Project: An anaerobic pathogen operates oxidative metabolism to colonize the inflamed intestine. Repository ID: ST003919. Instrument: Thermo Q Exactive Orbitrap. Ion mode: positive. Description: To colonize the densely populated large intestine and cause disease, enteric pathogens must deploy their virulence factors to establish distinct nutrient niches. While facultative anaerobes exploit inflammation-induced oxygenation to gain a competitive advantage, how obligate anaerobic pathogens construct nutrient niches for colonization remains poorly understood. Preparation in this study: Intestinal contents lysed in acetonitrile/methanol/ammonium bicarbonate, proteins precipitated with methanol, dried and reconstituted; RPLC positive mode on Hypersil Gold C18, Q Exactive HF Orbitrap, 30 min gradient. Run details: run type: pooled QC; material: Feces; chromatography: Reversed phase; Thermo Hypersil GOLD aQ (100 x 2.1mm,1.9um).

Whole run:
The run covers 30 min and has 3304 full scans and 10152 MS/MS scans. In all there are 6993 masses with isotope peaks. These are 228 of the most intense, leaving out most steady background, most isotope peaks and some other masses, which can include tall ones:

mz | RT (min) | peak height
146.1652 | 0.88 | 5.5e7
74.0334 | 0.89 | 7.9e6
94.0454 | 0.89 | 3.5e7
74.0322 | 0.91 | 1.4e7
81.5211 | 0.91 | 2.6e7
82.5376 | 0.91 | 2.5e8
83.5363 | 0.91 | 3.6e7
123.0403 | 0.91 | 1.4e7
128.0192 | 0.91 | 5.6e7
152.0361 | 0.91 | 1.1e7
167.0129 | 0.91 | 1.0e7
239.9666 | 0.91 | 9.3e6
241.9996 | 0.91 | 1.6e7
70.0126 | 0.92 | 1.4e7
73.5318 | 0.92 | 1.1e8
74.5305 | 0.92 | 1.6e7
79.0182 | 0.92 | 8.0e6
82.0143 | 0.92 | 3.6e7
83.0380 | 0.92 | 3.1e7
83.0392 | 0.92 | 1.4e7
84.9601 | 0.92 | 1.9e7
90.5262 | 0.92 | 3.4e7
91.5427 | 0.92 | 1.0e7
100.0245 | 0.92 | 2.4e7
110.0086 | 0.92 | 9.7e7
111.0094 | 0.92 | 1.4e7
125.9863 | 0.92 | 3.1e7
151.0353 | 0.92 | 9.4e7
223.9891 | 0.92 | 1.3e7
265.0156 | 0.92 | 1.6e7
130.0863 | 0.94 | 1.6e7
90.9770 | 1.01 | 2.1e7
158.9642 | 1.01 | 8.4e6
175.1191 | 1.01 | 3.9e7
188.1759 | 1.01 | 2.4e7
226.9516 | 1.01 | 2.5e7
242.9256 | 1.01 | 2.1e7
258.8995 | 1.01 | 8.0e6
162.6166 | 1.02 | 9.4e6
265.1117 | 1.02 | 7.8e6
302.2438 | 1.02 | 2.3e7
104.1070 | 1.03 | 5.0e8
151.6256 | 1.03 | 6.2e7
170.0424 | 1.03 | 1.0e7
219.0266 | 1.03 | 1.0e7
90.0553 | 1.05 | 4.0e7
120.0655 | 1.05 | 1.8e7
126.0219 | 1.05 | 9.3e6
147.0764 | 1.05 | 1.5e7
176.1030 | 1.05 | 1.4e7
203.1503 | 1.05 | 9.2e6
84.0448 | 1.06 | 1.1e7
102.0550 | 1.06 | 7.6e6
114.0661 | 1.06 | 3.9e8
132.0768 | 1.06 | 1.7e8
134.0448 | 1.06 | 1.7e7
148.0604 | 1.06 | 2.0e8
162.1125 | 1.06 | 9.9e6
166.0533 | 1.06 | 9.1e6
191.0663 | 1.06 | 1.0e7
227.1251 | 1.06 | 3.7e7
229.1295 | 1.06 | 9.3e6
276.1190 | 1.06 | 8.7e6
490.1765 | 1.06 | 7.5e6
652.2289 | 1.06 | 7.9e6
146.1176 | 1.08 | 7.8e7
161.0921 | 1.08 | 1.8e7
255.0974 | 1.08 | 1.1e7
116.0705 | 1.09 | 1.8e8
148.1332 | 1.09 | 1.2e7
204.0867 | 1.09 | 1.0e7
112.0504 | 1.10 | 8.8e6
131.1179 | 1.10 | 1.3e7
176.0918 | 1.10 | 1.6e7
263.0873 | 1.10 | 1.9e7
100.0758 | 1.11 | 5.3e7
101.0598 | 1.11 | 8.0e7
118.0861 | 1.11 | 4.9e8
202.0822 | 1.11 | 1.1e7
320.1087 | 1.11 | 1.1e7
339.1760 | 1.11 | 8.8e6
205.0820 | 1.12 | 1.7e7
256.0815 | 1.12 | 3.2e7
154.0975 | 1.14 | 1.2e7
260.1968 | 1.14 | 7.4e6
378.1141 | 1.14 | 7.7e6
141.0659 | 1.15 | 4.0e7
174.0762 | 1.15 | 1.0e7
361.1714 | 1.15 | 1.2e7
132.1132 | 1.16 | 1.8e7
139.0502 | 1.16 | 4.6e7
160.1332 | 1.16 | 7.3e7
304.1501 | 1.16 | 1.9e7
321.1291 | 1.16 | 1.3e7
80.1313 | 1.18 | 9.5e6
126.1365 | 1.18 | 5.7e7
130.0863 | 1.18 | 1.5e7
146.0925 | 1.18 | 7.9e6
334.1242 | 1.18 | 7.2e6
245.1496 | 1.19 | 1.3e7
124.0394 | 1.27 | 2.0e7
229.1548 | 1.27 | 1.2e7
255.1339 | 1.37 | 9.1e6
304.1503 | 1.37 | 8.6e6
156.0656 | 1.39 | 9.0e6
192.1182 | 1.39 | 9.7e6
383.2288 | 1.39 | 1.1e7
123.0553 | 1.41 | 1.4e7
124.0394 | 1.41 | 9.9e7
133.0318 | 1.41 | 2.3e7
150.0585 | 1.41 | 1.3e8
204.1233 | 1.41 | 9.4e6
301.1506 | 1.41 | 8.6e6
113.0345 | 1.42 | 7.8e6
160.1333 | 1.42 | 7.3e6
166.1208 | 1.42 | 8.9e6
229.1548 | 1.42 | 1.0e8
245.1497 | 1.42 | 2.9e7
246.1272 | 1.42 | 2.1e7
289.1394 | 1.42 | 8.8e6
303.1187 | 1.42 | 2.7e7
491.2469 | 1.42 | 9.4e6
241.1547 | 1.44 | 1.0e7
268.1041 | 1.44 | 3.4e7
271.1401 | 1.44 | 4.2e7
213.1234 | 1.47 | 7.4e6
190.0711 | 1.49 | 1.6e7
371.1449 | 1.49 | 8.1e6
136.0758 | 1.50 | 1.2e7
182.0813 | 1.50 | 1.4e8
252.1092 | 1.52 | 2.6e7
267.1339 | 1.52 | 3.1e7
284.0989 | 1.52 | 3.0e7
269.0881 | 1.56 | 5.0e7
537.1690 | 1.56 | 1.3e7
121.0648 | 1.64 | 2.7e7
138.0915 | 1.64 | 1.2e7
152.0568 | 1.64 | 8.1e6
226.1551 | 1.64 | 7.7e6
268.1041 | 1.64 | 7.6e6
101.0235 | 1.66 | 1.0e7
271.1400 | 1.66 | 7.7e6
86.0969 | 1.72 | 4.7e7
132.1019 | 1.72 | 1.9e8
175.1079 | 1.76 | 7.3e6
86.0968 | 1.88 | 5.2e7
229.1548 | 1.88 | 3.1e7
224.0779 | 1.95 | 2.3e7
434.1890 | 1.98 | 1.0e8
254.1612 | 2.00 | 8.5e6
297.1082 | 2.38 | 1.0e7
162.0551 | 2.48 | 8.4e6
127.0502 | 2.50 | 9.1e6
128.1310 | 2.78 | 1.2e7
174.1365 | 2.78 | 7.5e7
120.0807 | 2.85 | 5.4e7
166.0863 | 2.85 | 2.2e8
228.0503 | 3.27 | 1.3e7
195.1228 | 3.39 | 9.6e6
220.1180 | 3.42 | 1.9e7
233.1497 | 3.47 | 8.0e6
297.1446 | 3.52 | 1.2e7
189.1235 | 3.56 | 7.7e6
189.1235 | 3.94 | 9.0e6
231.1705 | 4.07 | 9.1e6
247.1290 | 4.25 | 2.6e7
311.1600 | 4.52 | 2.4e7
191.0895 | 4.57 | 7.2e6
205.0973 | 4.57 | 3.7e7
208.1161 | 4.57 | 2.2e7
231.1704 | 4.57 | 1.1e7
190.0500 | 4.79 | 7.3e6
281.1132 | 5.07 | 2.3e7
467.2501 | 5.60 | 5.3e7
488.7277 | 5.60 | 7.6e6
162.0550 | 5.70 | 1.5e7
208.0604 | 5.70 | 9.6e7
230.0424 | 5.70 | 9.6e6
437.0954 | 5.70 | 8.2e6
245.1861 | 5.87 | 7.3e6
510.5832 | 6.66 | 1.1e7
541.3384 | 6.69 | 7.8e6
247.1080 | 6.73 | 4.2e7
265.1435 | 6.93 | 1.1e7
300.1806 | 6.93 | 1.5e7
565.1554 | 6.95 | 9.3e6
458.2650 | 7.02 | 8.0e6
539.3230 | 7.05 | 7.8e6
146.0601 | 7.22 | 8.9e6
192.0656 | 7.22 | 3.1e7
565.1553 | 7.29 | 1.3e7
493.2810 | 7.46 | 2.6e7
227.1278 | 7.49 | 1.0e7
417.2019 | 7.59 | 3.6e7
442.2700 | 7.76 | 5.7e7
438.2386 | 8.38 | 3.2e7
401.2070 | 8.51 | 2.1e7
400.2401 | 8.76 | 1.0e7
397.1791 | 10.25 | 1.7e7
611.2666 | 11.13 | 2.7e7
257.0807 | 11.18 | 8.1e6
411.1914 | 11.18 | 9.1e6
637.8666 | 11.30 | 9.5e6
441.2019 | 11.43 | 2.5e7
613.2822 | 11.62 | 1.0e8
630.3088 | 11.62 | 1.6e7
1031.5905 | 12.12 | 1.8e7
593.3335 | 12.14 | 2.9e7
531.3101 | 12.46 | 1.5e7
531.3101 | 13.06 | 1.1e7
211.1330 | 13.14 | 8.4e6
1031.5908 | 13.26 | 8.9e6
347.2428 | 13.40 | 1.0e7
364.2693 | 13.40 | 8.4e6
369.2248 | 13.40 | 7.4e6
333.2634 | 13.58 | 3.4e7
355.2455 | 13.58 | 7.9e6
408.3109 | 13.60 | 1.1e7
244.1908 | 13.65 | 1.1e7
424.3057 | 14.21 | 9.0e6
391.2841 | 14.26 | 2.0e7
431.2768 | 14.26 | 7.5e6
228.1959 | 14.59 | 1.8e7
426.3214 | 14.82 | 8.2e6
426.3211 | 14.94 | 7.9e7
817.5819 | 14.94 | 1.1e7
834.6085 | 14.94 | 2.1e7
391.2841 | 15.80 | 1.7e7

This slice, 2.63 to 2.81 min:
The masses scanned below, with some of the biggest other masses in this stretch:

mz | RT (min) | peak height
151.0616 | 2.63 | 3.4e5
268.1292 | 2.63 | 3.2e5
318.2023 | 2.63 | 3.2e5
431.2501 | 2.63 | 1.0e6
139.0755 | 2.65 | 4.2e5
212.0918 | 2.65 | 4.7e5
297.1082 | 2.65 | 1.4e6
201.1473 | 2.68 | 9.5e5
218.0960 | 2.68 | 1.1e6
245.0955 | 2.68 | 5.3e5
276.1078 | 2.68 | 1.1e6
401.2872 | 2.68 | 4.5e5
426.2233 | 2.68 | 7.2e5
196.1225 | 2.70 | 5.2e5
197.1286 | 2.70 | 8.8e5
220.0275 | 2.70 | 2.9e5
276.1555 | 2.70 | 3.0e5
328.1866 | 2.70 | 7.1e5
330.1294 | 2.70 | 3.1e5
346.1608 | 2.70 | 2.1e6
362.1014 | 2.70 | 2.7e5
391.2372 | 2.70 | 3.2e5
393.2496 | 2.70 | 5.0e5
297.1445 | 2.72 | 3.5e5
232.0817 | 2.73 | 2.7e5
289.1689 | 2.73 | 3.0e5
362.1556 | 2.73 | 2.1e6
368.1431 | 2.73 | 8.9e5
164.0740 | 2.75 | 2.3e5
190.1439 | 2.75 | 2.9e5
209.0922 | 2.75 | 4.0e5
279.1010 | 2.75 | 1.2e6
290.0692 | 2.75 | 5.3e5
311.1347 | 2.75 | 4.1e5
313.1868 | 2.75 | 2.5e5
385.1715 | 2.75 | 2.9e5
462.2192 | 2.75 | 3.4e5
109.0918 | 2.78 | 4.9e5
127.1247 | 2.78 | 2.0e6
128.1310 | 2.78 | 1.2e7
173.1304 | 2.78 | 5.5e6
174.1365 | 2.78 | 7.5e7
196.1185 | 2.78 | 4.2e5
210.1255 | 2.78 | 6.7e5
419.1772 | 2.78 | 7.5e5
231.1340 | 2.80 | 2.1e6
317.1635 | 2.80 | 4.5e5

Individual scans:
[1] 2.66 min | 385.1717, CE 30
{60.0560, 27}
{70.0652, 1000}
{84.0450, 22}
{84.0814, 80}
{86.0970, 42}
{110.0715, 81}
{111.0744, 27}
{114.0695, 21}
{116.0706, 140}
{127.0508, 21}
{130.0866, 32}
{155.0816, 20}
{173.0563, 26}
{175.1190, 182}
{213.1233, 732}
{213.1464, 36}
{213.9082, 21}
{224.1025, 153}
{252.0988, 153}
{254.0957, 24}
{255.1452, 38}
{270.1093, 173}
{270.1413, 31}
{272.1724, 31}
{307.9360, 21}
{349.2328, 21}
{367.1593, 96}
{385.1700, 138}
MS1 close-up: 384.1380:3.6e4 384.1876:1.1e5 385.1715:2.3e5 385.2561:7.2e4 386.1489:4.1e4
C16H25N4O7+; most likely C16H24N4O7 as [M+H]+. No structure assigned. Estimated probability 0.99.
Chance of each structure for C16H24N4O7 [M+H]+: NC(CC(=O)O)C(=O)NCC(=O)N1CCCC1C(=O)N1CCCC1C(=O)O (in silico), p=0.19; something else, p=0.81
Fragment ions: 70.0652 C4H8N+; 84.0814 C5H10N+; 86.0970 C5H12N+; 110.0715 C5H8N3+; 116.0706 C5H10NO2+; 175.1190 C6H15N4O2+; 213.1233 C10H17N2O3+ (loss of C6H8N2O4); 224.1025 C10H14N3O3+ (loss of C6H11NO4); 252.0988 C11H14N3O4+ (loss of C5H11NO3); 270.1093 C11H16N3O5+ (loss of C5H9NO2); 385.1700 C16H25N4O7+ precursor

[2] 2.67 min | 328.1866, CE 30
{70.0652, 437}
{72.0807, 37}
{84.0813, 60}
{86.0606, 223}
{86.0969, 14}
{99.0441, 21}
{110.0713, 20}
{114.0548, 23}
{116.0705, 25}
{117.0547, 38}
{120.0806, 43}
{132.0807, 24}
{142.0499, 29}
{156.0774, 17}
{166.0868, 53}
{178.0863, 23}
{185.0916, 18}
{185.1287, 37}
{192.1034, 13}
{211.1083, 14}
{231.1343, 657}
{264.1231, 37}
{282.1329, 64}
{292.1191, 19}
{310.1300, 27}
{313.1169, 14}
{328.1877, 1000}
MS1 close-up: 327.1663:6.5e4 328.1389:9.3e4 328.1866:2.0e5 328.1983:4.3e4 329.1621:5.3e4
C15H26N3O5+; most likely C15H25N3O5 as [M+H]+. No structure assigned. Estimated probability 0.99.
Chance of each structure for C15H25N3O5 [M+H]+: CC(C)C(NC(=O)C1CC(O)CN1C(=O)C1CCCN1)C(=O)O (in silico), p=0.20; something else, p=0.80
Fragment ions: 70.0652 C4H8N+; 72.0807 C4H10N+; 84.0813 C5H10N+; 86.0606 C4H8NO+; 117.0547 C5H9O3+; 120.0806 C8H10N+; 142.0499 C6H8NO3+ (loss of C9H18N2O2); 166.0868 C9H12NO2+ (loss of C6H14N2O3); 185.1287 C9H17N2O2+ (loss of C6H9NO3); 231.1343 C10H19N2O4+ (loss of C5H7NO); 264.1231 C14H18NO4+; 282.1329 C14H20NO5+ (loss of CH6N2); 328.1877 C15H26N3O5+ precursor

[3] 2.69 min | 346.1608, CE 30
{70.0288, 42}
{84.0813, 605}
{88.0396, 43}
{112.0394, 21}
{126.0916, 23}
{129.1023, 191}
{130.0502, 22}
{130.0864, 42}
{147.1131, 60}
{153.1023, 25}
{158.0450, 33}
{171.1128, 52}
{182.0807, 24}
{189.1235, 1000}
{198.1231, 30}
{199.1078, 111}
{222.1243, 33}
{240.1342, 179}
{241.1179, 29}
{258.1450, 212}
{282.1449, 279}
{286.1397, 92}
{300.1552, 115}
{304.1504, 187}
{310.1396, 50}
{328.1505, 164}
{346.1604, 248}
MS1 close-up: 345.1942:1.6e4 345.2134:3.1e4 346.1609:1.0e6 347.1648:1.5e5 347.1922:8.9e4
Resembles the [M+H]+ spectrum of N5-Acetyl-N2-gamma-L-glutamyl-L-ornithine (CC(=O)NCCCC(NC(=O)CCC(N)C(=O)O)C(=O)O, m/z 304.1503); the precursor differs by +C2H2O. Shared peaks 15, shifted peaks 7. Ion C14H24N3O7+, neutral C14H23N3O7. The link is tentative.
Fragment ions: 70.0288 C3H4NO+; 84.0813 C5H10N+; 88.0396 C3H6NO2+; 112.0394 C5H6NO2+; 126.0916 C7H12NO+; 129.1023 C6H13N2O+; 130.0502 C5H8NO3+; 130.0864 C6H12NO2+; 147.1131 C6H15N2O2+ (loss of C8H9NO5); 153.1023 C8H13N2O+ (loss of C6H11NO6); 158.0450 C6H8NO4+ (loss of C8H16N2O3); 171.1128 C8H15N2O2+ (loss of C6H9NO5); 182.0807 C9H12NO3+ (loss of C5H12N2O4); 189.1235 C8H17N2O3+ (loss of C6H7NO4); 199.1078 C9H15N2O3+ (loss of C5H9NO4); 222.1243 C11H16N3O2+ (loss of C3H8O5); 240.1342 C11H18N3O3+ (loss of C3H6O4); 241.1179 C11H17N2O4+ (loss of C3H7NO3); 258.1450 C11H20N3O4+ (loss of C3H4O3); 282.1449 C13H20N3O4+ (loss of CH2O2 + H2O); 286.1397 C12H20N3O5+ (loss of C2H4O2); 300.1552 C13H22N3O5+ (loss of CH2O2); 304.1504 C12H22N3O6+ (loss of C2H2O); 328.1505 C14H22N3O6+ (loss of H2O); 346.1604 C14H24N3O7+ precursor

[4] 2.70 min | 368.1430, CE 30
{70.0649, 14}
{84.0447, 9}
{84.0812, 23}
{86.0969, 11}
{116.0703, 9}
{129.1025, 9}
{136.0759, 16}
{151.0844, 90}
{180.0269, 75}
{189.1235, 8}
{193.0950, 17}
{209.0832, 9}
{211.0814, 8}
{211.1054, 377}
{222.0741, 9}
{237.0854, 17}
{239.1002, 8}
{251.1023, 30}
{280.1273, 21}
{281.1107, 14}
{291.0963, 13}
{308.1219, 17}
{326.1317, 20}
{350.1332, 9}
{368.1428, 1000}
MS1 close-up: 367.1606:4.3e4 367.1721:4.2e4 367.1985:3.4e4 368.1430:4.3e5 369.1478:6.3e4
Comes out with scan 3, and the two masses fit one molecule, C14H23N3O7, as [M+H]+ there and [M+Na]+ here. So this ion is probably C14H23N3NaO7+.
Fragment ions: 84.0812 C5H10N+; 136.0759 C8H10NO+; 151.0844 C6H12N2NaO+; 180.0269 C6H7NNaO4+ (loss of C8H16N2O3); 193.0950 C8H14N2NaO2+ (loss of C6H9NO5); 211.1054 C8H16N2NaO3+ (loss of C6H7NO4); 237.0854 C9H14N2NaO4+ (loss of C5H9NO3); 251.1023 C12H15N2O4+; 280.1273 C11H19N3NaO4+ (loss of C3H4O3); 308.1219 C12H19N3NaO5+ (loss of C2H4O2); 326.1317 C12H21N3NaO6+ (loss of C2H2O); 368.1428 C14H23N3NaO7+ precursor

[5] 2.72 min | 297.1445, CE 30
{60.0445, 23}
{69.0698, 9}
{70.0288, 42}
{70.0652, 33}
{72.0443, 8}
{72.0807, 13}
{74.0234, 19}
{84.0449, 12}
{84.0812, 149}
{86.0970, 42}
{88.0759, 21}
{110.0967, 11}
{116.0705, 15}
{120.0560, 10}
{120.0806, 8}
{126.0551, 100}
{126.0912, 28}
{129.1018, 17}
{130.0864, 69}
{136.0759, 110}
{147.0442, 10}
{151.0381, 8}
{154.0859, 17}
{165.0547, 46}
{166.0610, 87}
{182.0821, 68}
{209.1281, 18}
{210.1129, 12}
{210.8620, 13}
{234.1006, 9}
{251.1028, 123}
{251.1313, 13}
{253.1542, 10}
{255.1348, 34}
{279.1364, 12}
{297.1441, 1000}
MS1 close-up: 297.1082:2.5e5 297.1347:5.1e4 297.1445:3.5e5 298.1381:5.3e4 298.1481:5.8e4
C14H21N2O5+; most likely C14H20N2O5 as [M+H]+. No structure assigned. Estimated probability 0.92.
Chance of each structure: CC(=O)NC(CCCCn1cc(O)c(=O)cc1C)C(=O)O as [M+H]+ (in silico), p=0.07; CC(=O)NC(CCCC[n+]1cc(O)cc(CO)c1)C(=O)O as [M]+, p=0.04; CC(=O)NC(CCCCn1ccc(=O)c(O)c1C)C(=O)O as [M+H]+ (in silico), p=0.04; something else, p=0.85
Fragment ions: 60.0445 C2H6NO+; 69.0698 C5H9+; 70.0288 C3H4NO+; 70.0652 C4H8N+; 72.0443 C3H6NO+; 72.0807 C4H10N+; 74.0234 C2H4NO2+; 84.0449 C4H6NO+; 84.0812 C5H10N+; 86.0970 C5H12N+; 88.0759 C4H10NO+; 110.0967 C7H12N+ (loss of C7H9NO5); 116.0705 C5H10NO2+ (loss of C9H11NO3); 120.0806 C8H10N+ (loss of C6H11NO5); 126.0551 C6H8NO2+ (loss of C8H13NO3); 126.0912 C7H12NO+ (loss of C7H9NO4); 129.1018 C6H13N2O+ (loss of C8H8O4); 130.0864 C6H12NO2+ (loss of C8H9NO3); 136.0759 C8H10NO+ (loss of C6H11NO4); 147.0442 C9H7O2+ (loss of C5H14N2O3); 151.0381 C8H7O3+ (loss of C6H14N2O2); 154.0859 C8H12NO2+ (loss of C6H9NO3); 165.0547 C9H9O3+ (loss of C5H12N2O2); 182.0821 C9H12NO3+ (loss of C5H9NO2); 209.1281 C11H17N2O2+ (loss of C3H4O3); 210.1129 C11H16NO3+ (loss of C3H5NO2); 251.1028 C12H15N2O4+ (loss of C2H6O); 253.1542 C13H21N2O3+ (loss of CO2); 255.1348 C12H19N2O4+ (loss of C2H2O); 297.1441 C14H21N2O5+ precursor

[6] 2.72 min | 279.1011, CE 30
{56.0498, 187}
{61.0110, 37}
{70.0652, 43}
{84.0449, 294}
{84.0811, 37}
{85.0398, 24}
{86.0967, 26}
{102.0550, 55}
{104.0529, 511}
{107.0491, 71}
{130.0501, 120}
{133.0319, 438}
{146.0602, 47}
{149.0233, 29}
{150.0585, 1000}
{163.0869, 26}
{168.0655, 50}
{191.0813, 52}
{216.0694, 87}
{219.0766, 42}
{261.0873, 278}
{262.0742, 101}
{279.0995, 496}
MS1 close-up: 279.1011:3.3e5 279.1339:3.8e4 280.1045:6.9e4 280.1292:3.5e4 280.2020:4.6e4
C10H18N2O5S, seen as [M+H]+. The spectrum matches gamma-Glutamylmethionine, CSCCC(NC(=O)CCC(N)C(=O)O)C(=O)O (MSI level 2). Isomers are not excluded.
Fragment ions: 56.0498 C3H6N+; 61.0110 C2H5S+; 84.0449 C4H6NO+ (loss of C6H13NO4S); 102.0550 C4H8NO2+ from *CCC(N)C(=O)O; 104.0529 C4H10NS+ (loss of C6H9NO5); 130.0501 C5H8NO3+ from *C(=O)CCC(N)C(=O)O; 133.0319 C5H9O2S+ from *C(CCSC)C(=O)O; 150.0585 C5H12NO2S+ from *NC(CCSC)C(=O)O; 168.0655 C8H10NO3+; 216.0694 C9H14NO3S+ (loss of CH5NO2); 262.0742 C10H16NO5S+ (loss of NH3); 279.0995 C10H19N2O5S+ precursor

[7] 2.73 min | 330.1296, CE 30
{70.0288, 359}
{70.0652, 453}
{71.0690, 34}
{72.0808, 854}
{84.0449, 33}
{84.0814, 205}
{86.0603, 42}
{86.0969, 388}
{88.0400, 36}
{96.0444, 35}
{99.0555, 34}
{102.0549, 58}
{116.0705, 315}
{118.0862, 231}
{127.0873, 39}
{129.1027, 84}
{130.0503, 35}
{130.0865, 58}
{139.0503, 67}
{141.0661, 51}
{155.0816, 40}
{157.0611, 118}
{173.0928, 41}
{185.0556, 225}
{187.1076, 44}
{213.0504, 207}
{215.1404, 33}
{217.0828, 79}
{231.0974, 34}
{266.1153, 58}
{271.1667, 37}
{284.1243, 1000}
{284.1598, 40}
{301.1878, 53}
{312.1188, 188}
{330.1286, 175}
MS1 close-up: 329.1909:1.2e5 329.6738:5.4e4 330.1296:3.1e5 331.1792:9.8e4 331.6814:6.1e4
Composition C13H20N3O7+; not identified further. Estimated probability 1.00.
Fragment ions: 70.0288 C3H4NO+; 70.0652 C4H8N+; 72.0808 C4H10N+; 84.0814 C5H10N+; 86.0603 C4H8NO+; 86.0969 C5H12N+; 102.0549 C4H8NO2+; 116.0705 C5H10NO2+; 118.0862 C5H12NO2+; 129.1027 C6H13N2O+; 130.0865 C6H12NO2+; 139.0503 C6H7N2O2+ (loss of C7H13NO5); 141.0661 C6H9N2O2+ (loss of C7H11NO5); 155.0816 C7H11N2O2+ (loss of C6H9NO5); 157.0611 C6H9N2O3+ (loss of C7H11NO4); 173.0928 C7H13N2O3+ (loss of C6H7NO4); 185.0556 C7H9N2O4+ (loss of C6H11NO3); 187.1076 C8H15N2O3+ (loss of C5H5NO4); 213.0504 C8H9N2O5+ (loss of C5H11NO2); 217.0828 C8H13N2O5+ (loss of C5H7NO2); 284.1243 C12H18N3O5+ (loss of CH2O2); 312.1188 C13H18N3O6+ (loss of H2O); 330.1286 C13H20N3O7+ precursor

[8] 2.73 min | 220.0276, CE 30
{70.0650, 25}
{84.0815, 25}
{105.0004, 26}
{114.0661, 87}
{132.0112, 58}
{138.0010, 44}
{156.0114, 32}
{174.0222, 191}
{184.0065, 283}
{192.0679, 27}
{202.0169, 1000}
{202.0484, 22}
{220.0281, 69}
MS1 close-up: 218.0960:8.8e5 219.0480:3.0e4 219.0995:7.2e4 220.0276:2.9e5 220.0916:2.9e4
C7H10NO5S+; most likely C7H9NO5S as [M+H]+. No structure assigned. Estimated probability 0.71. Likely class: Carboxylic acids and derivatives.
Chance of each structure for C7H9NO5S [M+H]+: O=C(O)CC1SCC(C(=O)O)NC1=O (in silico), p=0.09; O=C(O)C=CC(=O)NC(CS)C(=O)O (in silico), p=0.04; something else, p=0.87
Fragment ions: 132.0112 C4H6NO2S+ (loss of C3H4O3); 138.0010 C6H4NOS+; 174.0222 C6H8NO3S+ (loss of CH2O2); 184.0065 C7H6NO3S+ (loss of 2 H2O); 202.0169 C7H8NO4S+ (loss of H2O); 220.0281 C7H10NO5S+ precursor

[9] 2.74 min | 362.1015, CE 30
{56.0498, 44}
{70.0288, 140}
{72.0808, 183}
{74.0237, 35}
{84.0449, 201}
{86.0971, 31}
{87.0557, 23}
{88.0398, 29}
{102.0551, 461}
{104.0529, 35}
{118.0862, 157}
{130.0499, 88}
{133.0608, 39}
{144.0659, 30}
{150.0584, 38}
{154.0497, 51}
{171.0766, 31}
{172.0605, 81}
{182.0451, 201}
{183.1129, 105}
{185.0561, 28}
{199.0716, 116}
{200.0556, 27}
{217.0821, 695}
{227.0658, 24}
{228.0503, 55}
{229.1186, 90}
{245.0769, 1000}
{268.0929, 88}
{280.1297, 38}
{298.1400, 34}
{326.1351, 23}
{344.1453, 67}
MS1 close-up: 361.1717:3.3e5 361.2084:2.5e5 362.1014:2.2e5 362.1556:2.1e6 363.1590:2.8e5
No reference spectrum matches. Formula candidates: C13H20N3O7S+ 0.70. Top candidate: [M+H]+ of C13H19N3O7S. Assuming C13H20N3O7S+: fragments: 268.0929 C11H14N3O5+, 245.0769 C9H13N2O6+, 229.1186 C10H17N2O4+, 228.0503 C9H10NO6+, 217.0821 C8H13N2O5+, 199.0716 C8H11N2O4+, 183.1129 C9H15N2O2+, 182.0451 C8H8NO4+, 172.0605 C7H10NO4+, 154.0497 C7H8NO3+, 130.0499 C5H8NO3+, 118.0862 C5H12NO2+, 102.0551 C4H8NO2+, 84.0449 C4H6NO+, 72.0808 C4H10N+, 70.0288 C3H4NO+, 56.0498 C3H6N+. The spectrum may be mixed.

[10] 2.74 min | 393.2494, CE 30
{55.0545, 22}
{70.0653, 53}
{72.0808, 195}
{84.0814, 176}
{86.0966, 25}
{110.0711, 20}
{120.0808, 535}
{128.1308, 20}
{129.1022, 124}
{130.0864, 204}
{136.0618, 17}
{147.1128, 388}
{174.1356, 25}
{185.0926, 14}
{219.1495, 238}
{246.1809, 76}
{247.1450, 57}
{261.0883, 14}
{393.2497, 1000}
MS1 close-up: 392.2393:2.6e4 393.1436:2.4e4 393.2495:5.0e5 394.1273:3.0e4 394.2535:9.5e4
[M+H]+ of C20H32N4O4; a weak lead is valylphenylalanyllysine, CC(C)C(N)C(=O)NC(Cc1ccccc1)C(=O)NC(CCCCN)C(=O)O or something close to it. Estimated probability 0.67.
Fragment ions: 55.0545 C4H7+; 70.0653 C4H8N+; 72.0808 C4H10N+; 84.0814 C5H10N+; 86.0966 C5H12N+; 120.0808 C8H10N+; 129.1022 C6H13N2O+; 130.0864 C6H12NO2+; 147.1128 C6H15N2O2+; 219.1495 C13H19N2O+ (loss of C7H14N2O3); 246.1809 C11H24N3O3+ (loss of C9H9NO); 247.1450 C14H19N2O2+ (loss of C6H14N2O2); 393.2497 C20H33N4O4+ precursor

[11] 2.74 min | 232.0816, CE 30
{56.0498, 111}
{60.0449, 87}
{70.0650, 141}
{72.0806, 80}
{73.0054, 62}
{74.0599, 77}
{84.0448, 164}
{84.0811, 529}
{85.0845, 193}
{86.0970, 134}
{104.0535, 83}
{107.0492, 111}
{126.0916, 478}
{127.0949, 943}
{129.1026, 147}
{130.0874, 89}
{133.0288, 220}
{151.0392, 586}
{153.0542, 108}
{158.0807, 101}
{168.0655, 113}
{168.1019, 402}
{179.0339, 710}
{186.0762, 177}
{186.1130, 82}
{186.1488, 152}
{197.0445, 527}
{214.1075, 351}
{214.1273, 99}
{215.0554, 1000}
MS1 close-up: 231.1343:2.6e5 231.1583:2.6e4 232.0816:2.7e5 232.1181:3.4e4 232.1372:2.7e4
Composition C9H14NO6+; not identified further. Estimated probability 0.99.
Fragment ions: 107.0492 C7H7O+ (loss of C2H7NO5); 133.0288 C8H5O2+; 151.0392 C8H7O3+; 153.0542 C8H9O3+ (loss of CH5NO3); 158.0807 C7H12NO3+ (loss of C2H2O3); 168.0655 C8H10NO3+ (loss of CH2O2 + H2O); 179.0339 C9H7O4+ (loss of 2 H2O + NH3); 186.0762 C8H12NO4+ (loss of CH2O2); 197.0445 C9H9O5+ (loss of H2O + NH3); 215.0554 C9H11O6+ (loss of NH3)

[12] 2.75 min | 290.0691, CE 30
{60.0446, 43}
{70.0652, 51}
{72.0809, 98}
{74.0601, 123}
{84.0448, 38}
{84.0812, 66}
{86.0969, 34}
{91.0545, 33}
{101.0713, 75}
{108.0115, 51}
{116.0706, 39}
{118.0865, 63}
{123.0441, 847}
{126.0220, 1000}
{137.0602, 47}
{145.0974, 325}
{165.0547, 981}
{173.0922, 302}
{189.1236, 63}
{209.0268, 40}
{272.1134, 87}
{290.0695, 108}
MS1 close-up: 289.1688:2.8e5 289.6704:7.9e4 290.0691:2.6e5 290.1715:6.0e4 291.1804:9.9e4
C11H16NO6S+; most likely C11H15NO6S as [M+H]+. No structure assigned. Estimated probability 0.99.
Chance of each structure for C11H15NO6S [M+H]+: O=C(CCc1ccc(O)c(O)c1)NCCS(=O)(=O)O (in silico), p=0.20; something else, p=0.80
Fragment ions: 60.0446 C2H6NO+; 70.0652 C4H8N+; 72.0809 C4H10N+; 74.0601 C3H8NO+; 84.0812 C5H10N+; 108.0115 C2H6NO2S+ (loss of C9H10O4); 118.0865 C5H12NO2+ (loss of C6H4O4S); 123.0441 C7H7O2+ (loss of C4H9NO4S); 126.0220 C2H8NO3S+ (loss of C9H8O3); 137.0602 C8H9O2+ (loss of C3H7NO4S); 165.0547 C9H9O3+ (loss of C2H7NO3S); 290.0695 C11H16NO6S+ precursor

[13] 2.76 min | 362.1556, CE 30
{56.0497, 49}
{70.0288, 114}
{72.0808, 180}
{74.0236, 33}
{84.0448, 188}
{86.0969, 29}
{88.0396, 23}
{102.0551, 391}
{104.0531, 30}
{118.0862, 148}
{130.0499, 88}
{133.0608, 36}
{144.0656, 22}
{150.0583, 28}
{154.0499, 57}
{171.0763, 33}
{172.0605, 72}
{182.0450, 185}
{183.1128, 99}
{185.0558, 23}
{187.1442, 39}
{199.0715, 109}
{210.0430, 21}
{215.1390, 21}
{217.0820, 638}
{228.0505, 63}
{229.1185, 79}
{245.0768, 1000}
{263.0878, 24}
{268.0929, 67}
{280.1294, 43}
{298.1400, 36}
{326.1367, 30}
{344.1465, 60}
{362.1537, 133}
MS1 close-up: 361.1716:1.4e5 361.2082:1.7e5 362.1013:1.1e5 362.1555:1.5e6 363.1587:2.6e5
C14H24N3O8+; most likely C14H23N3O8 as [M+H]+. No structure assigned. Estimated probability 0.99.
Chance of each structure for C14H23N3O8 [M+H]+: Asp-Glu-Val, CC(C)C(NC(=O)C(CCC(=O)O)NC(=O)C(N)CC(=O)O)C(=O)O, p=0.48; something else, p=0.52
Fragment ions: 56.0497 C3H6N+; 70.0288 C3H4NO+; 72.0808 C4H10N+; 84.0448 C4H6NO+; 102.0551 C4H8NO2+; 118.0862 C5H12NO2+; 130.0499 C5H8NO3+; 154.0499 C7H8NO3+; 172.0605 C7H10NO4+ (loss of C7H14N2O4); 182.0450 C8H8NO4+ (loss of C6H16N2O4); 183.1128 C9H15N2O2+ (loss of C5H9NO6); 199.0715 C8H11N2O4+ (loss of C6H13NO4); 217.0820 C8H13N2O5+ (loss of C6H11NO3); 228.0505 C9H10NO6+ (loss of C5H14N2O2); 229.1185 C10H17N2O4+ (loss of C4H7NO4); 245.0768 C9H13N2O6+ (loss of C5H11NO2); 268.0929 C11H14N3O5+; 280.1294 C13H18N3O4+; 344.1465 C14H22N3O7+ (loss of H2O); 362.1537 C14H24N3O8+ precursor

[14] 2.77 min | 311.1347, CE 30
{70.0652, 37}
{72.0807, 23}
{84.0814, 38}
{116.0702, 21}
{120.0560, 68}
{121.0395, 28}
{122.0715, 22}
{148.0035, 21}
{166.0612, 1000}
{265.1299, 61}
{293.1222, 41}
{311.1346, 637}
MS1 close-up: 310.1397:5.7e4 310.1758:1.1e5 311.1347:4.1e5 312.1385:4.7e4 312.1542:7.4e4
C13H19N4O5+; most likely C13H18N4O5 as [M+H]+. No structure assigned. Estimated probability 0.87.
Chance of each structure for C13H18N4O5 [M+H]+: CC(C)C(NC(=O)C1Cc2nc[nH]c2C(C(=O)O)N1)C(=O)O (in silico), p=0.09; CC(C)C(NC(=O)C1NC(C(=O)O)Cc2[nH]cnc21)C(=O)O (in silico), p=0.06; something else, p=0.85
Fragment ions: 120.0560 C6H6N3+ (loss of C7H13NO5); 166.0612 C7H8N3O2+ (loss of C6H11NO3); 265.1299 C12H17N4O3+ (loss of CH2O2); 311.1346 C13H19N4O5+ precursor

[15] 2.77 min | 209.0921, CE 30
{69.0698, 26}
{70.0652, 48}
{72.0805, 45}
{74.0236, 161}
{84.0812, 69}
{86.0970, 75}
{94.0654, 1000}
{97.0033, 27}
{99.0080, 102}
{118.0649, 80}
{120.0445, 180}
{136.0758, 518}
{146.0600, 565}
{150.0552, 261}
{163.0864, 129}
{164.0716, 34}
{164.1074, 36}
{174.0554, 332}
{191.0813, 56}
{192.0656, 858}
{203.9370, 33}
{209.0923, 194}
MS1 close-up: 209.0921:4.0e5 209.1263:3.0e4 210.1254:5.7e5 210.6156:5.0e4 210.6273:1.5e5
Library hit: Kynurenine; C10H12N2O3; [M+H]+; Nc1ccccc1C(=O)CC(N)C(=O)O.
Fragment ions: 74.0236 C2H4NO2+ (loss of C8H9NO); 94.0654 C6H8N+ from *c1ccccc1N; 99.0080 C4H3O3+ (loss of C6H10N2); 118.0649 C8H8N+ (loss of C2H5NO3); 120.0445 C7H6NO+ from *C(=O)c1ccccc1N; 136.0758 C8H10NO+ from *CC(=O)c1ccccc1N; 146.0600 C9H8NO+ (loss of CH5NO2); 150.0552 C8H8NO2+ (loss of C2H5NO); 163.0864 C9H11N2O+ (loss of CH2O2); 164.0716 C9H10NO2+ (loss of CH3NO); 174.0554 C10H8NO2+ (loss of H2O + NH3); 192.0656 C10H10NO3+ (loss of NH3); 209.0923 C10H13N2O3+ precursor

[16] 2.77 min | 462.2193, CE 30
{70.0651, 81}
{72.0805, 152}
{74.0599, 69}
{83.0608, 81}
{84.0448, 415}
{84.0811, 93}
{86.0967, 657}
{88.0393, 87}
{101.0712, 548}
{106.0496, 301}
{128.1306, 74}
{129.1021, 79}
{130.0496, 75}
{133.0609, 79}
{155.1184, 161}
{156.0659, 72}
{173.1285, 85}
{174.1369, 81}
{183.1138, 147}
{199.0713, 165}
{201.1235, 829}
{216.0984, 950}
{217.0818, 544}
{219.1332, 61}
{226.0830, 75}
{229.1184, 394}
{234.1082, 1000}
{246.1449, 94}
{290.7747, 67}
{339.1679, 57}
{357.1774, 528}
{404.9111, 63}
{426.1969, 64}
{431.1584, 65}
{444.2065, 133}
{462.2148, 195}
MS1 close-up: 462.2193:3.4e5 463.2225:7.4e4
C18H32N5O9+; most likely C18H31N5O9 as [M+H]+. No structure assigned. Estimated probability 1.00. Likely class: Polypeptides.
Fragment ions: 70.0651 C4H8N+; 72.0805 C4H10N+; 74.0599 C3H8NO+; 83.0608 C4H7N2+; 84.0448 C4H6NO+; 84.0811 C5H10N+; 86.0967 C5H12N+; 88.0393 C3H6NO2+; 101.0712 C4H9N2O+; 106.0496 C3H8NO3+; 129.1021 C6H13N2O+; 130.0496 C5H8NO3+; 133.0609 C4H9N2O3+; 155.1184 C8H15N2O+; 156.0659 C7H10NO3+; 173.1285 C8H17N2O2+; 183.1138 C9H15N2O2+; 199.0713 C8H11N2O4+; 201.1235 C9H17N2O3+; 216.0984 C8H14N3O4+; 217.0818 C8H13N2O5+; 219.1332 C9H19N2O4+; 226.0830 C9H12N3O4+; 229.1184 C10H17N2O4+; 234.1082 C8H16N3O5+; 246.1449 C10H20N3O4+; 357.1774 C15H25N4O6+ (loss of C3H7NO3); 462.2148 C18H32N5O9+ precursor

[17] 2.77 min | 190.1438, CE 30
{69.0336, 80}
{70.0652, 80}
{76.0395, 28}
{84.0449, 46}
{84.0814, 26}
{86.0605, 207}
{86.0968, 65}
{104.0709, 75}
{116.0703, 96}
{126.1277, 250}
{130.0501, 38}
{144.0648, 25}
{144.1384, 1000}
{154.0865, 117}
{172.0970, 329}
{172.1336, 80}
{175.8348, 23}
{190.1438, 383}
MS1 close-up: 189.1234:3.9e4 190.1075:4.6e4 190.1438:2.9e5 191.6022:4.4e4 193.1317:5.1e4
C9H20NO3+; most likely C9H19NO3 as [M+H]+. No structure assigned. Estimated probability 0.95.
Chance of each structure for C9H19NO3 [M+H]+: 2-(2-hydroxypropylamino)-3-methylpentanoic acid, CCC(C)C(NCC(C)O)C(=O)O, p=0.15; 2-(2-hydroxypropylamino)hexanoic acid, CCCCC(NCC(C)O)C(=O)O, p=0.13; 2-(2-hydroxypropylamino)-4-methylpentanoic acid, CC(C)CC(NCC(C)O)C(=O)O, p=0.04; something else, p=0.68
Fragment ions: 69.0336 C4H5O+; 70.0652 C4H8N+ (loss of C5H12O3); 84.0449 C4H6NO+; 86.0605 C4H8NO+ (loss of C5H12O2); 86.0968 C5H12N+ (loss of C4H8O3); 104.0709 C4H10NO2+ (loss of C5H10O); 116.0703 C5H10NO2+ (loss of C4H10O); 126.1277 C8H16N+ (loss of CH2O2 + H2O); 144.1384 C8H18NO+ (loss of CH2O2); 172.1336 C9H18NO2+ (loss of H2O); 190.1438 C9H20NO3+ precursor

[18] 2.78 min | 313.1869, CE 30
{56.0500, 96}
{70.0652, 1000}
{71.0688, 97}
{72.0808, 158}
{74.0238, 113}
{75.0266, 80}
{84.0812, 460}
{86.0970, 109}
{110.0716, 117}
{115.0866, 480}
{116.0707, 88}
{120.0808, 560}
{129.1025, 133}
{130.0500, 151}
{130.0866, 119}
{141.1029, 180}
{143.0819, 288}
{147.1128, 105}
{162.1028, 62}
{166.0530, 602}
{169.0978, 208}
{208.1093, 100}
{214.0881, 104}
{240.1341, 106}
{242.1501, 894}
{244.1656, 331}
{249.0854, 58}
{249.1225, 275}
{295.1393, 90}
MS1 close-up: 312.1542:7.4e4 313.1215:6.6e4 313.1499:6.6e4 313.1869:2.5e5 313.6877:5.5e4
C14H25N4O4+; most likely C14H24N4O4 as [M+H]+. No structure assigned. Estimated probability 0.71.
Fragment ions: 56.0500 C3H6N+; 70.0652 C4H8N+; 72.0808 C4H10N+; 74.0238 C2H4NO2+; 84.0812 C5H10N+; 86.0970 C5H12N+; 110.0716 C5H8N3+; 115.0866 C5H11N2O+ (loss of C9H14N2O3); 116.0707 C5H10NO2+ (loss of C9H15N3O2); 120.0808 C8H10N+ (loss of C6H15N3O4); 129.1025 C6H13N2O+ (loss of C8H12N2O3); 130.0500 C5H8NO3+ (loss of C9H17N3O); 130.0866 C6H12NO2+ (loss of C8H13N3O2); 141.1029 C7H13N2O+ (loss of C7H12N2O3); 143.0819 C6H11N2O2+ (loss of C8H14N2O2); 147.1128 C6H15N2O2+ (loss of C8H10N2O2); 162.1028 C9H12N3+ (loss of C5H13NO4); 166.0530 C11H6N2+•; 169.0978 C8H13N2O2+ (loss of C6H12N2O2); 208.1093 C12H16O3+•; 240.1341 C11H18N3O3+ (loss of C3H7NO); 242.1501 C11H20N3O3+ (loss of C3H5NO); 244.1656 C11H22N3O3+ (loss of C3H3NO)

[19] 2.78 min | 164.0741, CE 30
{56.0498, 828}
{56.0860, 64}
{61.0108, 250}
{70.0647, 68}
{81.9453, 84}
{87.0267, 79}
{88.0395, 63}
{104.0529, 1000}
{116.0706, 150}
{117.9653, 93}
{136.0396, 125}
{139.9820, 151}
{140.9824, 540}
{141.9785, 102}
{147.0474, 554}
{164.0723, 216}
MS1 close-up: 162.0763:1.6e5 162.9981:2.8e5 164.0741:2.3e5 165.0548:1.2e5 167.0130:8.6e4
Formula C6H13NO2S, ion [M+H]+. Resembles Methionine methyl ester (NC(CCSC)C(=O)OC) but not peak for peak; possibly an isomer.
Fragment ions: 56.0498 C3H6N+ (loss of C3H8O2S); 61.0108 C2H5S+ (loss of C4H9NO2); 87.0267 C4H7S+ (loss of C2H7NO2); 88.0395 C3H6NO2+ (loss of C3H8S); 104.0529 C4H10NS+ (loss of C2H4O2); 116.0706 C5H10NO2+ (loss of CH4S); 147.0474 C6H11O2S+ (loss of NH3); 164.0723 C6H14NO2S+ precursor

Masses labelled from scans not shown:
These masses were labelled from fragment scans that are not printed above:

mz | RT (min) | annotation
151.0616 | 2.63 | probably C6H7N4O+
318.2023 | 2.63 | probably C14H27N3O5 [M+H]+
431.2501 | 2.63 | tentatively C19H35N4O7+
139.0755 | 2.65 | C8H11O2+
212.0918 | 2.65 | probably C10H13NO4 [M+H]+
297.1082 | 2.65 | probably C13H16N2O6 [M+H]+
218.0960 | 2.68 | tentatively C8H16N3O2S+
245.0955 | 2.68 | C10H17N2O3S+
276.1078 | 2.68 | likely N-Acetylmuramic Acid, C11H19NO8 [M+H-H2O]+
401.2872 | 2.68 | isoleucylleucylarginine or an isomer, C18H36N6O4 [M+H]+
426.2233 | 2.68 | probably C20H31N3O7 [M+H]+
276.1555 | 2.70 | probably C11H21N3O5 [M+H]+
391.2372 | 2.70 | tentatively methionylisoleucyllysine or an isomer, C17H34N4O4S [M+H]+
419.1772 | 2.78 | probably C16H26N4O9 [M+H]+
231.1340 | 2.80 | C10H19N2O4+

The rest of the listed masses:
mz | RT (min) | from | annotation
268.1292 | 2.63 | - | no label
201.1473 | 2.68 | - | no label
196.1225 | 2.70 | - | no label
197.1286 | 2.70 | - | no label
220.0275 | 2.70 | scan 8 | probably C7H9NO5S [M+H]+
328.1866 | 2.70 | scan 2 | probably C15H25N3O5 [M+H]+
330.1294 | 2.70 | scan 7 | C13H20N3O7+
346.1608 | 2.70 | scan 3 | probably C14H23N3O7 [M+H]+
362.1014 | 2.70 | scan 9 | no label
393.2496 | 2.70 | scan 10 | tentatively valylphenylalanyllysine or an isomer, C20H32N4O4 [M+H]+
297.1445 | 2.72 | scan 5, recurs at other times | probably C14H20N2O5 [M+H]+ (perhaps background, or a peak's tail)
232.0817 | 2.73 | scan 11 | C9H14NO6+
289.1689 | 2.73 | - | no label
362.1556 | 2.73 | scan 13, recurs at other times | probably C14H23N3O8 [M+H]+ (perhaps background, or a peak's tail)
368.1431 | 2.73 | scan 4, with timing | probably [M+Na]+ of the molecule that gives 346.1608 (C14H23N3O7)
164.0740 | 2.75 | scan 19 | tentatively Methionine methyl ester or an isomer, C6H13NO2S [M+H]+
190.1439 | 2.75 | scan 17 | probably C9H19NO3 [M+H]+
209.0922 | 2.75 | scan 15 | putatively Kynurenine, C10H12N2O3 [M+H]+
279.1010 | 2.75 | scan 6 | putatively gamma-Glutamylmethionine, C10H18N2O5S [M+H]+
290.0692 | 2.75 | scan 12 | probably C11H15NO6S [M+H]+
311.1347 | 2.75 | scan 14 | probably C13H18N4O5 [M+H]+
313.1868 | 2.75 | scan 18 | probably C14H24N4O4 [M+H]+
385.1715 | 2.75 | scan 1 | probably C16H24N4O7 [M+H]+
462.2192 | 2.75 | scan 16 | probably C18H31N5O9 [M+H]+
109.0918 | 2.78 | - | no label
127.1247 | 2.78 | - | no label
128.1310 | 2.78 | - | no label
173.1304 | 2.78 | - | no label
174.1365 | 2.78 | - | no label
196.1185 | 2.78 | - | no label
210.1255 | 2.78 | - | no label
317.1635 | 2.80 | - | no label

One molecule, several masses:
- At 2.70 min, 2 masses probably come from one molecule, C14H23N3O7: 346.1608 [M+H]+ and 368.1431 [M+Na]+.